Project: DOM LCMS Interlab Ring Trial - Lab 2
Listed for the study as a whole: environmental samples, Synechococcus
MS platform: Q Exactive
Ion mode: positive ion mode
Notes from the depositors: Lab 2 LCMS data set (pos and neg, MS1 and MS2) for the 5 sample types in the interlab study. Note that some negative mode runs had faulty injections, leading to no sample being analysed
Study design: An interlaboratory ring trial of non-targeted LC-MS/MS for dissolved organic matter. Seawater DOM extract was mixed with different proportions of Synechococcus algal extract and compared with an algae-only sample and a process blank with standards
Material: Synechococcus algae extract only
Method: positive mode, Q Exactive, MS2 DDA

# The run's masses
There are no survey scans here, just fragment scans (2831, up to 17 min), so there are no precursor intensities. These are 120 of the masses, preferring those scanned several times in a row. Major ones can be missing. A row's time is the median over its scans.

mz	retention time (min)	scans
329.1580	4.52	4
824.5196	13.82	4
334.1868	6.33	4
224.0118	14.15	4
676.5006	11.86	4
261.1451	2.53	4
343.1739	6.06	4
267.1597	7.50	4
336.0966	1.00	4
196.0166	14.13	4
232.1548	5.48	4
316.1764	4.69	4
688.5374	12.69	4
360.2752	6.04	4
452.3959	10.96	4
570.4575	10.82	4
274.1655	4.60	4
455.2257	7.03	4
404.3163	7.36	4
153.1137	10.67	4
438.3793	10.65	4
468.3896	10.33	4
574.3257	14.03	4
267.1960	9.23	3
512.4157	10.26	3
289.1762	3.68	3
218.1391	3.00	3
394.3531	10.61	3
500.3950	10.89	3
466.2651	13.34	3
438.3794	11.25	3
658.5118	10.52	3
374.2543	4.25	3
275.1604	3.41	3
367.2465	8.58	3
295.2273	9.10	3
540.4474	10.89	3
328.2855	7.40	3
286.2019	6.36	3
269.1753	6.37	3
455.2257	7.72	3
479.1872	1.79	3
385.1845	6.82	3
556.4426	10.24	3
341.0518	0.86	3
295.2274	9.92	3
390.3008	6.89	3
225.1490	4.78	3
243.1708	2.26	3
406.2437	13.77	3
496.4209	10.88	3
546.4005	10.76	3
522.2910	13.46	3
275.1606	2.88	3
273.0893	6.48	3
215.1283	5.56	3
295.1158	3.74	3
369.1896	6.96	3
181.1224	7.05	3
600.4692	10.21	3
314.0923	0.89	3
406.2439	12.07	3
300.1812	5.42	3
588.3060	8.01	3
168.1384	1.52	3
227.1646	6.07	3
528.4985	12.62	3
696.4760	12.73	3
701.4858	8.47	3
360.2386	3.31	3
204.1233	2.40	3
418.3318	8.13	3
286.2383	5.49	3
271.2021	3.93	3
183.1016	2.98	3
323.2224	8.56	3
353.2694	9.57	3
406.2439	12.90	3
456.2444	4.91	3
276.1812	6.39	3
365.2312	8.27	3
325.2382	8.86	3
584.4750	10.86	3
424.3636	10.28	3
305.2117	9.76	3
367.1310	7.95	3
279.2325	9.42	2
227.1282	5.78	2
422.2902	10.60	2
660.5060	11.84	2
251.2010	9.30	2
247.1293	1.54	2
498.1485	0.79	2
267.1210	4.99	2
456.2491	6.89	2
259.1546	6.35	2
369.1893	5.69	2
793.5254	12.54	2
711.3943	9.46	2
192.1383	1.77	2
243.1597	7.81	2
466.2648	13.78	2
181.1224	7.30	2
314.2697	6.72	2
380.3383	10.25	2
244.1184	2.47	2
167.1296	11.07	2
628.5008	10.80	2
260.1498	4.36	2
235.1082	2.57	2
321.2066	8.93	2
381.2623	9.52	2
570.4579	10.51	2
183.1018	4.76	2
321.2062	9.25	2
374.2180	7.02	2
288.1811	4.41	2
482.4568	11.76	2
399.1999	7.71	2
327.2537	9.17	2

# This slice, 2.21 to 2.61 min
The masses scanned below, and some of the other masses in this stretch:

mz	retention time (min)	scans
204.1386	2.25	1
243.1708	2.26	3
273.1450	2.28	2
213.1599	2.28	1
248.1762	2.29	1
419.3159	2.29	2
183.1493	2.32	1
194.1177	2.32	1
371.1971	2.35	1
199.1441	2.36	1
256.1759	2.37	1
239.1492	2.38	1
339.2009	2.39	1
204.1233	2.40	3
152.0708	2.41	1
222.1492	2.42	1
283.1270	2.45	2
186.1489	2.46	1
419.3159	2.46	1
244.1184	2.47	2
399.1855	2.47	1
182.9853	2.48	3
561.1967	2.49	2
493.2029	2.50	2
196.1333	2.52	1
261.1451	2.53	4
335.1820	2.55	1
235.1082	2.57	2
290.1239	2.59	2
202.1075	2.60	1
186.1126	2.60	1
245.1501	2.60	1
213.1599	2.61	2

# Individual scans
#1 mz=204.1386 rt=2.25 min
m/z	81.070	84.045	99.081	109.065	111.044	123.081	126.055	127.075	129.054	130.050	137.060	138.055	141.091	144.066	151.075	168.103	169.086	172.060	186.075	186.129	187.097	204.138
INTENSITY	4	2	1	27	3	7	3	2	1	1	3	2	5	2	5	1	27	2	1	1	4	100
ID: Tentative composition C13H18NO+. The call may need more than this one scan.

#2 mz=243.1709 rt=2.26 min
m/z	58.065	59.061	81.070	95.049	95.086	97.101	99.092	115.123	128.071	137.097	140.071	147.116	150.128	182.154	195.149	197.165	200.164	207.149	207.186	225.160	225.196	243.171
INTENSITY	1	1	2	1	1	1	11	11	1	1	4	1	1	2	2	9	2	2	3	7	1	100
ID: Likely formula C12H22N2O3 ([M+H]+, ion C12H23N2O3+).
Peaks:
243.171 = C12H23N2O3+ precursor
225.160 = C12H21N2O2+ loss of H2O
207.149 = C12H19N2O+ loss of 2 H2O
200.164 = C11H22NO2+ loss of HNCO
197.165 = C11H21N2O+ loss of CH2O2
195.149 = C11H19N2O+ loss of CH4O2
182.154 = C11H20NO+ loss of CH3NO2
150.128 = C10H16N+ loss of C2H7NO3
147.116 = C11H15+
140.071 = C7H10NO2+ loss of C5H13NO
128.071 = C6H10NO2+ loss of C6H13NO
115.123 = C6H15N2+ loss of C6H8O3
99.092 = C5H11N2+ loss of C7H12O3
97.101 = C7H13+ loss of C5H10N2O3
95.086 = C7H11+ loss of C5H12N2O3
95.049 = C6H7O+ loss of C6H16N2O2
81.070 = C6H9+ loss of C6H14N2O3
59.061 = C2H7N2+ loss of C10H16O3
58.065 = C3H8N+ loss of C9H15NO3

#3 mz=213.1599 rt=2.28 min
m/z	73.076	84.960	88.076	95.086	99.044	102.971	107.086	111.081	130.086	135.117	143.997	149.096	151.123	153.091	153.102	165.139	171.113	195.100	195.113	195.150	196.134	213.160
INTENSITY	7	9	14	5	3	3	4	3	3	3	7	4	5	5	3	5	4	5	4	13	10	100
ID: Tentative composition C11H21N2O2+.
Peaks:
213.160 = C11H21N2O2+ precursor
196.134 = C11H18NO2+ loss of NH3
171.113 = C8H15N2O2+ loss of C3H6
165.139 = C10H17N2+ loss of CH4O2
153.102 = C8H13N2O+ loss of C3H8O
153.091 = C9H13O2+ loss of C2H8N2
151.123 = C9H15N2+ loss of C2H6O2
149.096 = C10H13O+
135.117 = C10H15+ loss of CH6N2O2
130.086 = C6H12NO2+ loss of C5H9N
111.081 = C7H11O+ loss of C4H10N2O
107.086 = C8H11+ loss of C3H10N2O2
99.044 = C5H7O2+ loss of C6H14N2
95.086 = C7H11+ loss of C4H10N2O2
88.076 = C4H10NO+ loss of C7H11NO
73.076 = C3H9N2+ loss of C8H12O2

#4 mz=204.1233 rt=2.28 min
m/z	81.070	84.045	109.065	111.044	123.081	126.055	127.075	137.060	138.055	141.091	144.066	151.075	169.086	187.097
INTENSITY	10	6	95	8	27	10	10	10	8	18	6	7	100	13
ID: Ion formula C9H18NO4+; adduct and structure open.
Peaks:
187.097 = C9H15O4+ loss of NH3
169.086 = C9H13O3+ loss of H2O + NH3
151.075 = C9H11O2+ loss of 2 H2O + NH3
141.091 = C8H13O2+ loss of CH5NO2
137.060 = C8H9O2+
127.075 = C7H11O2+ loss of C2H7NO2
111.044 = C6H7O2+
109.065 = C7H9O+
81.070 = C6H9+ loss of C3H9NO4

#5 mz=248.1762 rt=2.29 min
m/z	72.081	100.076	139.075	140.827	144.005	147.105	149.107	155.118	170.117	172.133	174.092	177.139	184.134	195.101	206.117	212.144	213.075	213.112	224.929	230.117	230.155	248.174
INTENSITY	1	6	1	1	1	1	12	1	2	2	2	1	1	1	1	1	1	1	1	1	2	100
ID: By mass alone: 155.118 C8H15N2O+, 149.107 C9H13N2+, 100.076 C5H10NO+, 72.081 C4H10N+. Ranked ion formulas (unconfirmed): C14H22N3O+ 0.16.

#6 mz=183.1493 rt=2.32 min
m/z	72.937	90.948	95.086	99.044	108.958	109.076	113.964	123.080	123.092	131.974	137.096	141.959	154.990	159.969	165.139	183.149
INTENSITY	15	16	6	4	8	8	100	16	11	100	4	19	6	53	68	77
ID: Tentative composition C10H19N2O+. Much of the strong signal is not assigned to this ion.

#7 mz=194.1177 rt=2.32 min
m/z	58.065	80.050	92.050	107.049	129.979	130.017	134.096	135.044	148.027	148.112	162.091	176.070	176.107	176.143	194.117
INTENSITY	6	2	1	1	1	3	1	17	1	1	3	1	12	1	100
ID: Likely formula C11H15NO2 ([M+H]+, ion C11H16NO2+).
Peaks:
194.117 = C11H16NO2+ precursor
176.107 = C11H14NO+ loss of H2O
162.091 = C10H12NO+ loss of CH4O
148.112 = C10H14N+ loss of CH2O2
135.044 = C8H7O2+ loss of C3H9N
134.096 = C9H12N+ loss of C2H4O2
107.049 = C7H7O+ loss of C4H9NO
92.050 = C6H6N+ loss of C5H10O2
80.050 = C5H6N+ loss of C6H10O2
58.065 = C3H8N+ loss of C8H8O2

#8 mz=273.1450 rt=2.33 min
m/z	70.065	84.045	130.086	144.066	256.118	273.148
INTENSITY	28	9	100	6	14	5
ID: Likely formula C12H20N2O5 ([M+H]+, ion C12H21N2O5+).
Structure candidates for C12H20N2O5 [M+H]+, most likely first:
0.17 COC(=O)C(N)CCC(=O)N1CCCC1C(=O)OC (in silico)
0.83 other
Peaks:
273.148 = C12H21N2O5+ precursor
256.118 = C12H18NO5+ loss of NH3
144.066 = C6H10NO3+ loss of C6H11NO2
130.086 = C6H12NO2+ loss of C6H9NO3
84.045 = C4H6NO+ loss of C8H15NO4
70.065 = C4H8N+

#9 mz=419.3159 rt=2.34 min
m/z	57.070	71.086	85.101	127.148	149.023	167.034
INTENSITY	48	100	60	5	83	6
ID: Ion formula C26H43O4+; adduct and structure open.
Peaks:
167.034 = C8H7O4+
149.023 = C8H5O3+
127.148 = C9H19+
85.101 = C6H13+
71.086 = C5H11+
57.070 = C4H9+

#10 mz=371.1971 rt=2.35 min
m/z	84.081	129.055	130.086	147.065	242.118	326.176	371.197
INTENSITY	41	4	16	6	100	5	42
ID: Ion formula C21H27N2O4+; adduct and structure open.
Peaks:
371.197 = C21H27N2O4+ precursor
326.176 = C20H24NO3+ loss of CH3NO
242.118 = C15H16NO2+ loss of C6H11NO2
147.065 = C6H11O4+
130.086 = C6H12NO2+
129.055 = C6H9O3+
84.081 = C5H10N+

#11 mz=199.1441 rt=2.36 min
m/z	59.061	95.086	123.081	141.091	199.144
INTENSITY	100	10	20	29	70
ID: Ion formula C10H19N2O2+; adduct and structure open.
Peaks:
199.144 = C10H19N2O2+ precursor
141.091 = C8H13O2+ loss of C2H6N2
95.086 = C7H11+ loss of C3H8N2O2
59.061 = C2H7N2+ loss of C8H12O2

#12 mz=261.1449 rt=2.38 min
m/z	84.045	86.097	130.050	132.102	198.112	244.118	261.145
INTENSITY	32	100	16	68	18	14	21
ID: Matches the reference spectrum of gamma-Glutamylleucine. Formula C11H20N2O5, ion [M+H]+, structure C(C(C)C)C(N=C(O)CCC(N)C(=O)O)C(=O)O. No standard was run, so an isomer is possible.
Peaks:
261.145 = C11H21N2O5+ precursor
244.118 = C11H18NO5+ loss of NH3
198.112 = C10H16NO3+ loss of CH5NO2
132.102 = C6H14NO2+ loss of C5H7NO3
130.050 = C5H8NO3+ loss of C6H13NO2
86.097 = C5H12N+ loss of C6H9NO5
84.045 = C4H6NO+ loss of C7H15NO4

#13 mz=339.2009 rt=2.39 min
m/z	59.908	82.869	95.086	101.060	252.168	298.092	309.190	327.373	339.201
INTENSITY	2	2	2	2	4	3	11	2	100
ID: Neutral losses: CH2O to 309.190. By mass alone: 101.060 C5H9O2+, 95.086 C7H11+.

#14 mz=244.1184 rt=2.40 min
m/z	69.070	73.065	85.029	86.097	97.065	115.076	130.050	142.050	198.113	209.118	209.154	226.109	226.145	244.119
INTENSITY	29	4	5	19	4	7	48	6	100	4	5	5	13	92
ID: Appears at about the same time as scan 12, and the two masses fit one molecule, C11H20N2O5, as [M+H]+ there and [M+H-NH3]+ here. The ion is then C11H18NO5+.
Peaks:
244.119 = C11H18NO5+ precursor
198.113 = C10H16NO3+ loss of CH2O2
142.050 = C6H8NO3+ loss of C5H10O2
130.050 = C5H8NO3+ loss of C6H10O2
115.076 = C6H11O2+ loss of C5H7NO3
97.065 = C6H9O+ loss of C5H9NO4
86.097 = C5H12N+ loss of C6H6O5
85.029 = C4H5O2+ loss of C7H13NO3
73.065 = C4H9O+ loss of C7H9NO4
69.070 = C5H9+ loss of C6H9NO5

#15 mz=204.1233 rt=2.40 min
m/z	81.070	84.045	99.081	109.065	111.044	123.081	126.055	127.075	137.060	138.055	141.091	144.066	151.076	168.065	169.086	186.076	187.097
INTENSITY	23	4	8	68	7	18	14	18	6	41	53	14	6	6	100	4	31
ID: Ion formula C9H18NO4+; adduct and structure open.
Peaks:
187.097 = C9H15O4+ loss of NH3
169.086 = C9H13O3+ loss of H2O + NH3
151.076 = C9H11O2+ loss of 2 H2O + NH3
141.091 = C8H13O2+ loss of CH5NO2
137.060 = C8H9O2+
127.075 = C7H11O2+ loss of C2H7NO2
111.044 = C6H7O2+
109.065 = C7H9O+
99.081 = C6H11O+ loss of C3H7NO3
81.070 = C6H9+ loss of C3H9NO4

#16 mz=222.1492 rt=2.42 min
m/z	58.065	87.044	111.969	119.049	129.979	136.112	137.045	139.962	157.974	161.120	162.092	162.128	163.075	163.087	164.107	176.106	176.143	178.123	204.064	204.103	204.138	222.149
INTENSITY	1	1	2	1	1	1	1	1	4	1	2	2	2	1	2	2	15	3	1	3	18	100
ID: Ion formula C13H20NO2+; adduct and structure open.
Peaks:
222.149 = C13H20NO2+ precursor
204.138 = C13H18NO+ loss of H2O
178.123 = C11H16NO+ loss of C2H4O
176.143 = C12H18N+ loss of CH2O2
176.106 = C11H14NO+ loss of C2H6O
164.107 = C10H14NO+ loss of C3H6O
163.075 = C10H11O2+ loss of C3H9N
162.128 = C11H16N+ loss of C2H4O2
162.092 = C10H12NO+ loss of C3H8O
136.112 = C9H14N+ loss of C4H6O2
119.049 = C8H7O+ loss of C5H13NO
87.044 = C4H7O2+ loss of C9H13N
58.065 = C3H8N+ loss of C10H12O2

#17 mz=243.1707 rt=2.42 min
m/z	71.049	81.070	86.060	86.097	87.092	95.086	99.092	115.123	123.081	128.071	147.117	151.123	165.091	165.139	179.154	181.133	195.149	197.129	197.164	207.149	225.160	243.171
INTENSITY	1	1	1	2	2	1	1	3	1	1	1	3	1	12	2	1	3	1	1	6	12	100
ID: Likely formula C12H22N2O3 ([M+H]+, ion C12H23N2O3+).
Peaks:
243.171 = C12H23N2O3+ precursor
225.160 = C12H21N2O2+ loss of H2O
207.149 = C12H19N2O+ loss of 2 H2O
197.164 = C11H21N2O+ loss of CH2O2
197.129 = C10H17N2O2+ loss of C2H6O
195.149 = C11H19N2O+ loss of CH4O2
181.133 = C10H17N2O+ loss of C2H6O2
179.154 = C11H19N2+ loss of CH2O2 + H2O
165.139 = C10H17N2+ loss of C2H6O3
165.091 = C10H13O2+
151.123 = C9H15N2+ loss of C3H8O3
147.117 = C11H15+
128.071 = C6H10NO2+ loss of C6H13NO
115.123 = C6H15N2+ loss of C6H8O3
99.092 = C5H11N2+ loss of C7H12O3
95.086 = C7H11+ loss of C5H12N2O3
87.092 = C4H11N2+ loss of C8H12O3
86.097 = C5H12N+ loss of C7H11NO3
86.060 = C4H8NO+ loss of C8H15NO2
81.070 = C6H9+ loss of C6H14N2O3
71.049 = C4H7O+ loss of C8H16N2O2

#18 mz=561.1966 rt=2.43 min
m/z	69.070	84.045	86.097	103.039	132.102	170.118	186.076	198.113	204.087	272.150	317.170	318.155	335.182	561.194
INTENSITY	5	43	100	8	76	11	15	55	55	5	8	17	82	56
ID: Tentative composition C20H37N2O14S+.
Peaks:
561.194 = C20H37N2O14S+ precursor
335.182 = C14H27N2O7+
318.155 = C14H24NO7+
317.170 = C14H25N2O6+
272.150 = C13H22NO5+
204.087 = C8H14NO5+
198.113 = C10H16NO3+
186.076 = C8H12NO4+
170.118 = C9H16NO2+
132.102 = C6H14NO2+
103.039 = C4H7O3+
86.097 = C5H12N+
84.045 = C4H6NO+
69.070 = C5H9+

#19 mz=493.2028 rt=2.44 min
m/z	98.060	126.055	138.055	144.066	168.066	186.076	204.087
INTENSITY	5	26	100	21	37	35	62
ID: Likely formula C20H32N2O12 ([M+H]+, ion C20H33N2O12+).
Peaks:
204.087 = C8H14NO5+
186.076 = C8H12NO4+
168.066 = C8H10NO3+
144.066 = C6H10NO3+
138.055 = C7H8NO2+
126.055 = C6H8NO2+
98.060 = C5H8NO+

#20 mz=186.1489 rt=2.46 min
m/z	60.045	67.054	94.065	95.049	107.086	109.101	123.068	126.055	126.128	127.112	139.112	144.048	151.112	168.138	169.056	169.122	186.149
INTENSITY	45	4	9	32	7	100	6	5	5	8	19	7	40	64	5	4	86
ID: Ion formula C10H20NO2+; adduct and structure open.
Peaks:
186.149 = C10H20NO2+ precursor
169.122 = C10H17O2+ loss of NH3
168.138 = C10H18NO+ loss of H2O
151.112 = C10H15O+ loss of H2O + NH3
139.112 = C9H15O+ loss of CH5NO
127.112 = C8H15O+ loss of C2H5NO
126.128 = C8H16N+ loss of C2H4O2
109.101 = C8H13+ loss of C2H7NO2
107.086 = C8H11+
95.049 = C6H7O+
94.065 = C6H8N+
67.054 = C5H7+ loss of C5H13NO2
60.045 = C2H6NO+ loss of C8H14O

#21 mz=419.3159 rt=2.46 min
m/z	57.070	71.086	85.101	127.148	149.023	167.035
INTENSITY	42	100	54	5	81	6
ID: Ion formula C26H43O4+; adduct and structure open. Likely class: Benzene and substituted derivatives.
Peaks:
167.035 = C8H7O4+
149.023 = C8H5O3+
127.148 = C9H19+
85.101 = C6H13+
71.086 = C5H11+
57.070 = C4H9+

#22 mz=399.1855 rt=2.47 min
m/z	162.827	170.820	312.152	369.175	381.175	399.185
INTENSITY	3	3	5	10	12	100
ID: Tentative composition C15H28N4NaO7+.
Peaks:
399.185 = C15H28N4NaO7+ precursor
381.175 = C15H26N4NaO6+ loss of H2O
369.175 = C14H26N4NaO6+ loss of CH2O
312.152 = C12H23N3NaO5+ loss of C3H5NO2

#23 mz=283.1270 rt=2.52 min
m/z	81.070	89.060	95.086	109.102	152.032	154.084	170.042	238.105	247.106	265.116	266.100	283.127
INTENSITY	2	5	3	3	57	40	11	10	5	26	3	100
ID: Appears at about the same time as scan 12, and the two masses fit one molecule, C11H20N2O5, as [M+H]+ there and [M+Na]+ here. [M+Na]+ of C11H20N2O5; a weak lead is gamma-Glutamylleucine, CC(C)CC(NC(=O)CCC(N)C(=O)O)C(=O)O or something close to it.
Structure candidates for C11H20N2O5 [M+Na]+, most likely first:
0.14 gamma-Glutamylleucine, CC(C)CC(NC(=O)CCC(N)C(=O)O)C(=O)O
0.05 gamma-Glu-Ile, CCC(C)C(NC(=O)CCC(N)C(=O)O)C(=O)O
0.81 other
Peaks:
283.127 = C11H20N2NaO5+ precursor
266.100 = C11H17NNaO5+ loss of NH3
265.116 = C11H18N2NaO4+ loss of H2O
238.105 = C10H17NNaO4+ loss of CH3NO
170.042 = C5H9NNaO4+ loss of C6H11NO
154.084 = C6H13NNaO2+ loss of C5H7NO3
152.032 = C5H7NNaO3+ loss of C6H13NO2
109.102 = C8H13+ loss of C3H7N2NaO5
95.086 = C7H11+ loss of C4H9N2NaO5
89.060 = C4H9O2+ loss of C7H11N2NaO3
81.070 = C6H9+

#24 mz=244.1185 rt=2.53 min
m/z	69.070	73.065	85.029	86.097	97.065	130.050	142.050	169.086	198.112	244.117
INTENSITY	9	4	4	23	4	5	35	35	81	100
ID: Comes out with scan 12, and together they fit one molecule, C11H20N2O5, as [M+H]+ there and [M+H-NH3]+ here. That would make the ion C11H18NO5+.
Peaks:
244.117 = C11H18NO5+ precursor
198.112 = C10H16NO3+ loss of CH2O2
169.086 = C9H13O3+ loss of C2H5NO2
142.050 = C6H8NO3+ loss of C5H10O2
130.050 = C5H8NO3+ loss of C6H10O2
97.065 = C6H9O+ loss of C5H9NO4
86.097 = C5H12N+ loss of C6H6O5
85.029 = C4H5O2+ loss of C7H13NO3
73.065 = C4H9O+ loss of C7H9NO4
69.070 = C5H9+ loss of C6H9NO5

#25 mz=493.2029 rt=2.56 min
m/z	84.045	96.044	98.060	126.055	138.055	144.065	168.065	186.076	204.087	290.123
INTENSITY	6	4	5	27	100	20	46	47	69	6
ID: Likely formula C20H32N2O12 ([M+H]+, ion C20H33N2O12+).
Peaks:
290.123 = C12H20NO7+
204.087 = C8H14NO5+
186.076 = C8H12NO4+
168.065 = C8H10NO3+
144.065 = C6H10NO3+
138.055 = C7H8NO2+
126.055 = C6H8NO2+
98.060 = C5H8NO+
96.044 = C5H6NO+
84.045 = C4H6NO+

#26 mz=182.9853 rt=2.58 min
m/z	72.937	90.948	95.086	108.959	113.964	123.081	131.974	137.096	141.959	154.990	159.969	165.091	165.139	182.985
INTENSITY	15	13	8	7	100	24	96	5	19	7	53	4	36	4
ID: Reads as inorganic or metal-containing ion. A better scan would help confirm this.

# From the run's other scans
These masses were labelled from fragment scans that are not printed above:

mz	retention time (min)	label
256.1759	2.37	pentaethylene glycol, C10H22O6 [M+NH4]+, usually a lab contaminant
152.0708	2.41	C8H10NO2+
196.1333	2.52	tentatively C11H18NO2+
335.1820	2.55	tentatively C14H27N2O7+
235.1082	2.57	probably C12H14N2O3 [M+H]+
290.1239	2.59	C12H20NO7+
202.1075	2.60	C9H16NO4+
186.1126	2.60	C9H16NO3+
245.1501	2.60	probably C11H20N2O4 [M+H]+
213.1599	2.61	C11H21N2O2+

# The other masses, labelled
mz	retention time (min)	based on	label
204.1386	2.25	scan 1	tentatively C13H18NO+
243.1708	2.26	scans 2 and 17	probably C12H22N2O3 [M+H]+
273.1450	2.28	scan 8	probably C12H20N2O5 [M+H]+
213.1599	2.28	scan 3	tentatively C11H21N2O2+
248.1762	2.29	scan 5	unlabelled
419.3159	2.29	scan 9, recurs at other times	C26H43O4+ (perhaps background, or a peak's tail)
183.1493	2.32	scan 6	tentatively C10H19N2O+ (the spectrum may be mixed)
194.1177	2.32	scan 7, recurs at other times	probably C11H15NO2 [M+H]+ (perhaps background, or a peak's tail)
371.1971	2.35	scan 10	C21H27N2O4+
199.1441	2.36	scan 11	C10H19N2O2+
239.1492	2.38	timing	probably [M+H]+ of the molecule that gives 256.1759 (pentaethylene glycol), usually a lab contaminant
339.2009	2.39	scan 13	unlabelled
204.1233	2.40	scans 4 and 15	C9H18NO4+
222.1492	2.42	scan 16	C13H20NO2+
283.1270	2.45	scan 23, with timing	probably [M+Na]+ of the molecule that gives 261.1451 (putatively gamma-Glutamylleucine or an isomer)
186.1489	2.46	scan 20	C10H20NO2+
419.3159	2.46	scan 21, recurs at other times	C26H43O4+ (perhaps background, or a peak's tail)
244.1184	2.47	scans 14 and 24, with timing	probably [M+H-NH3]+ of the molecule that gives 261.1451 (putatively gamma-Glutamylleucine or an isomer)
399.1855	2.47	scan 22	tentatively C15H28N4NaO7+
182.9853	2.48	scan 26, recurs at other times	probably an inorganic or metal-containing ion (perhaps background, or a peak's tail)
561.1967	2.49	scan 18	tentatively C20H37N2O14S+
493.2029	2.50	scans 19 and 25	probably C20H32N2O12 [M+H]+
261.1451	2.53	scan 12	putatively gamma-Glutamylleucine or an isomer, C11H20N2O5 [M+H]+

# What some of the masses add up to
- At 2.37 min, 2 masses probably come from one molecule, pentaethylene glycol (C10H22O6), usually a lab contaminant: 256.1759 [M+NH4]+ and 239.1492 [M+H]+.
- At 2.53 min, 3 masses probably come from one molecule, putatively gamma-Glutamylleucine or an isomer (C11H20N2O5): 261.1451 [M+H]+, 283.1270 [M+Na]+ and 244.1184 [M+H-NH3]+.